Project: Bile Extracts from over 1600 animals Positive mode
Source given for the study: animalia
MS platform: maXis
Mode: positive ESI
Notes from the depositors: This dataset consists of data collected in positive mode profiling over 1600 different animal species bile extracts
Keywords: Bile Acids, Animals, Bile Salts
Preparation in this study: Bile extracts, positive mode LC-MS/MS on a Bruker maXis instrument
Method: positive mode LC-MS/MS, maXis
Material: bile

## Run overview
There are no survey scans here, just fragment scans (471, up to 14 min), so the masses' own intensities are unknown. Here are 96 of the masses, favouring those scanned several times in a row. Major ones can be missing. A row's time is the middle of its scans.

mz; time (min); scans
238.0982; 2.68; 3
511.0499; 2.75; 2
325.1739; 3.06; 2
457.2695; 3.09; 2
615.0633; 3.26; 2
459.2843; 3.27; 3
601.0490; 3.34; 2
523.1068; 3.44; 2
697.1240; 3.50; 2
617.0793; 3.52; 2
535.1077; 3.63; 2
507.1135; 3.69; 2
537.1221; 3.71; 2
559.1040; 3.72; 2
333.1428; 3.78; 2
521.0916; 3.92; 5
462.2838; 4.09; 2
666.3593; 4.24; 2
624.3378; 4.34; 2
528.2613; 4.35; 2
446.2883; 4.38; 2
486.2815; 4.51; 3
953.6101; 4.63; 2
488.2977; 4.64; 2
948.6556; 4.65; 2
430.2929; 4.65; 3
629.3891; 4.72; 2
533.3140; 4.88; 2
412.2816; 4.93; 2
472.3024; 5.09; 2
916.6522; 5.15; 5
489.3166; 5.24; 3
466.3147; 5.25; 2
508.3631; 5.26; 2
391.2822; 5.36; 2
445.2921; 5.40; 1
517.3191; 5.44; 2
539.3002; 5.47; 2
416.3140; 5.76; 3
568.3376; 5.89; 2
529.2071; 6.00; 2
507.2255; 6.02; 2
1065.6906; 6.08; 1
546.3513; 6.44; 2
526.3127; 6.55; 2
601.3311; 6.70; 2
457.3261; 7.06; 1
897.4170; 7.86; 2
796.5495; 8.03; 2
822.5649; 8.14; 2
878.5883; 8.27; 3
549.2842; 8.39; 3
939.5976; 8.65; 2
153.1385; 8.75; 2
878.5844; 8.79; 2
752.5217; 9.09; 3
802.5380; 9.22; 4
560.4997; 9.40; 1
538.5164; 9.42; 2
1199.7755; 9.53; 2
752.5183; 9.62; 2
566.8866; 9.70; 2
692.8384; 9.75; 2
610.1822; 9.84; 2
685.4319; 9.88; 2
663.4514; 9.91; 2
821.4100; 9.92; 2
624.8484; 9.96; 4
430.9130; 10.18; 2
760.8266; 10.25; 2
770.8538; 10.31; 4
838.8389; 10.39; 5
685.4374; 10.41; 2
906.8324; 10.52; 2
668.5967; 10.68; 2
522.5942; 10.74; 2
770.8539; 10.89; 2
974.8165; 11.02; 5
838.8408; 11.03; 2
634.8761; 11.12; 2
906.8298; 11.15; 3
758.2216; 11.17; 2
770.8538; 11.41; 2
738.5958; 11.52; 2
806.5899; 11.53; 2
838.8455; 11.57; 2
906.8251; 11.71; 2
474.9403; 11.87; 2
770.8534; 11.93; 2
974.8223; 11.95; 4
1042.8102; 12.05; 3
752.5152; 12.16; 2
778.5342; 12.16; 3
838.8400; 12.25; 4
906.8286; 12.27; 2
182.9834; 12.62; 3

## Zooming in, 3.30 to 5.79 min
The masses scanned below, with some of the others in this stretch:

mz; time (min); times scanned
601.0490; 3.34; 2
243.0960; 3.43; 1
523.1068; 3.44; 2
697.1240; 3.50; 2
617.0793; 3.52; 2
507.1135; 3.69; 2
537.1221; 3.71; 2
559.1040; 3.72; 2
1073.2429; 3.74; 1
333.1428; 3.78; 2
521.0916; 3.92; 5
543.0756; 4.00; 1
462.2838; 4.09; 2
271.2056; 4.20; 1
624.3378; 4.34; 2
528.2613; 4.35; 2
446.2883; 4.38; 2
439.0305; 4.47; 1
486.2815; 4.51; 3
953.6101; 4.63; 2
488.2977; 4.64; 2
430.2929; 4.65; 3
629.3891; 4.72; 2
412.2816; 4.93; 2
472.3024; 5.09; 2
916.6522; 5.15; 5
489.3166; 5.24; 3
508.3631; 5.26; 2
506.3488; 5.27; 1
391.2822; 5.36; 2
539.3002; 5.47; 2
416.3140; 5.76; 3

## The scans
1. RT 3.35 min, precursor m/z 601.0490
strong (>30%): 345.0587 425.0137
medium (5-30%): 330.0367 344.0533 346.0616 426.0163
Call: C23H21O17S+; most likely C23H20O17S as [M+H]+. No structure assigned. Confidence 0.85.

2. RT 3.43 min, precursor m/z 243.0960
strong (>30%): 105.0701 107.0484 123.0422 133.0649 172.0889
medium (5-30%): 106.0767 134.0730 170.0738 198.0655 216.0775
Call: Tentative formulas, best first: C10H15N2O5+ 0.31. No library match.

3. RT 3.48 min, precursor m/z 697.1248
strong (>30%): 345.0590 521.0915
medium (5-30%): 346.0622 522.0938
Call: Neutral losses: C6H8O6 to 521.0915. Tentative formulas, best first: C29H29O20+ 0.30. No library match.

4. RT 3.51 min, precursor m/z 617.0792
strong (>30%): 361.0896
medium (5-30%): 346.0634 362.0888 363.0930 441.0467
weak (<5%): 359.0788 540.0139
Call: Neutral losses: C6H8O6 to 441.0467. Tentative formulas, best first: C24H25O17S+ 0.21. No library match.

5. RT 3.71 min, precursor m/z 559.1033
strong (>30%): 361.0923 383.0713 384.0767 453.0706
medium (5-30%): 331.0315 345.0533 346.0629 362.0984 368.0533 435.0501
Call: C24H24NaO14+; most likely C24H24O14 as [M+Na]+. No structure assigned. Confidence 0.89.
Assigned peaks:
- 331.0315: C12H11O11+
- 383.0713: C18H16NaO8+

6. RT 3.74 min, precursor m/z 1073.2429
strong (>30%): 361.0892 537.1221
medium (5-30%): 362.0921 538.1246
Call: Elutes with scan 5, and together they fit one molecule, C24H24O14, as [M+Na]+ there and [2M+H]+ here. The ion is then C48H49O28+.
Assigned peaks:
- 361.0892: C18H17O8+

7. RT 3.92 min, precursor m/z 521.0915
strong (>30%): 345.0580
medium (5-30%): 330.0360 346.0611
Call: [M+H]+ of C23H20O14; a weak lead is COc1c(-c2ccc(OC3OC(C(=O)O)C(O)C(O)C3O)c(O)c2)oc2cc3c(c(O)c2c1=O)OCO3 or something close to it. Confidence 0.51. Class: Flavonoids.
Assigned peaks:
- 345.0580: C17H13O8+
Chance of each structure for C23H20O14 [M+H]+:
- 24% COc1c(-c2ccc(OC3OC(C(=O)O)C(O)C(O)C3O)c(O)c2)oc2cc3c(c(O)c2c1=O)OCO3
- 76% none of these

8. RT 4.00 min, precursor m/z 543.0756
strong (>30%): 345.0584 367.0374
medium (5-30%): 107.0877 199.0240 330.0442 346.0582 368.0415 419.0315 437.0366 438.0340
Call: [M+Na]+ of C23H20O14; a weak lead is COc1c(-c2ccc(OC3OC(C(=O)O)C(O)C(O)C3O)c(O)c2)oc2cc3c(c(O)c2c1=O)OCO3 or something close to it. Confidence 0.50. Class: Flavonoids. This ion alone may not settle the call.
Assigned peaks:
- 199.0240: C8H7O6+
- 367.0374: C17H12NaO8+
- 419.0315: C20H12NaO9+

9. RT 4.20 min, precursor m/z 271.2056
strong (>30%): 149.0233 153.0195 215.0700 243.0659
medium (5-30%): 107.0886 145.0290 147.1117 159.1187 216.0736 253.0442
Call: No formula scored well. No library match.

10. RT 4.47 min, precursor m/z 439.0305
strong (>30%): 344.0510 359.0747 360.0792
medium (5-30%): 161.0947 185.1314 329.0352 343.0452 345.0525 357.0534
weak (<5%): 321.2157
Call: Ion formula probably C18H15O11S+. Confidence 0.54.
Assigned peaks:
- 359.0747: C18H15O8+ loss of SO3

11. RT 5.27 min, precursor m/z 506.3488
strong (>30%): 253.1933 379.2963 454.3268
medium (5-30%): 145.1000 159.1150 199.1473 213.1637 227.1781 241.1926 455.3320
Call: Ion formula probably C29H48NO6+. This scan alone may not settle the call. Confidence 0.58.
Assigned peaks:
- 145.1000: C11H13+
- 159.1150: C12H15+
- 199.1473: C15H19+
- 213.1637: C16H21+
- 227.1781: C17H23+
- 241.1926: C18H25+
- 253.1933: C19H25+
- 379.2963: C27H39O+

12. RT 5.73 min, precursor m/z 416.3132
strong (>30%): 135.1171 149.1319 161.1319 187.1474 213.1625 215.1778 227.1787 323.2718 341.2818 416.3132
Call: The ion is C26H42NO3+. Confidence 1.00.
Assigned peaks:
- 135.1171: C10H15+
- 149.1319: C11H17+
- 161.1319: C12H17+
- 187.1474: C14H19+
- 213.1625: C16H21+
- 215.1778: C16H23+
- 227.1787: C17H23+
- 323.2718: C24H35+ loss of C2H7NO3
- 341.2818: C24H37O+ loss of C2H5NO2
- 416.3132: C26H42NO3+ precursor

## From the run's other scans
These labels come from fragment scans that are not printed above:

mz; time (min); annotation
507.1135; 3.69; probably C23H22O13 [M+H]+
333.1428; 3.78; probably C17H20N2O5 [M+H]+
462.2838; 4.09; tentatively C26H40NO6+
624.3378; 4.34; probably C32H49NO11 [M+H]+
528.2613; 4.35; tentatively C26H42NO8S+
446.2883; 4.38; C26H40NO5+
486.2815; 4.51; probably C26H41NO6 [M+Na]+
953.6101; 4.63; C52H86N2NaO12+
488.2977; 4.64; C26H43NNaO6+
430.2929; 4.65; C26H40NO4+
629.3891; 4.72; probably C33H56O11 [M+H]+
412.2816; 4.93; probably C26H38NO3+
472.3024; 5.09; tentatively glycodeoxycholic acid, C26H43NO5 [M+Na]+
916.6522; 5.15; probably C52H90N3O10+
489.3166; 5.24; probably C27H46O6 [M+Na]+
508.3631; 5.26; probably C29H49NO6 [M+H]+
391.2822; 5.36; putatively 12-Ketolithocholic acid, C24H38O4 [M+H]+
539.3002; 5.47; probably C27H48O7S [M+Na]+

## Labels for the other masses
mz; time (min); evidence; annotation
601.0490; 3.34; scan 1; probably C23H20O17S [M+H]+
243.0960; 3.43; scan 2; unknown
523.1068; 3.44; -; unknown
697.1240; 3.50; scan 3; unknown
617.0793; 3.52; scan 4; unknown
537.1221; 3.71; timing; probably [M+H]+ of the molecule that gives 559.1040 (C24H24O14)
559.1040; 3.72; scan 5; probably C24H24O14 [M+Na]+
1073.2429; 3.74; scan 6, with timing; probably [2M+H]+ of the molecule that gives 559.1040 (C24H24O14)
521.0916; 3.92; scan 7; tentatively COc1c(-c2ccc(OC3OC(C(=O)O)C(O)C(O)C3O)c(O)c2)oc2cc3c(c(O)c2c1=O)OCO3 or an isomer, C23H20O14 [M+H]+
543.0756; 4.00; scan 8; tentatively COc1c(-c2ccc(OC3OC(C(=O)O)C(O)C(O)C3O)c(O)c2)oc2cc3c(c(O)c2c1=O)OCO3 or an isomer, C23H20O14 [M+Na]+
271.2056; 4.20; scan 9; unknown
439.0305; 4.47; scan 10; tentatively C18H15O11S+
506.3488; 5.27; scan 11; tentatively C29H48NO6+
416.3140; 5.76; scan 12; C26H42NO3+

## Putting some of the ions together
- At 3.72 min, 3 masses probably come from one molecule, C24H24O14: 559.1040 [M+Na]+, 537.1221 [M+H]+ and 1073.2429 [2M+H]+.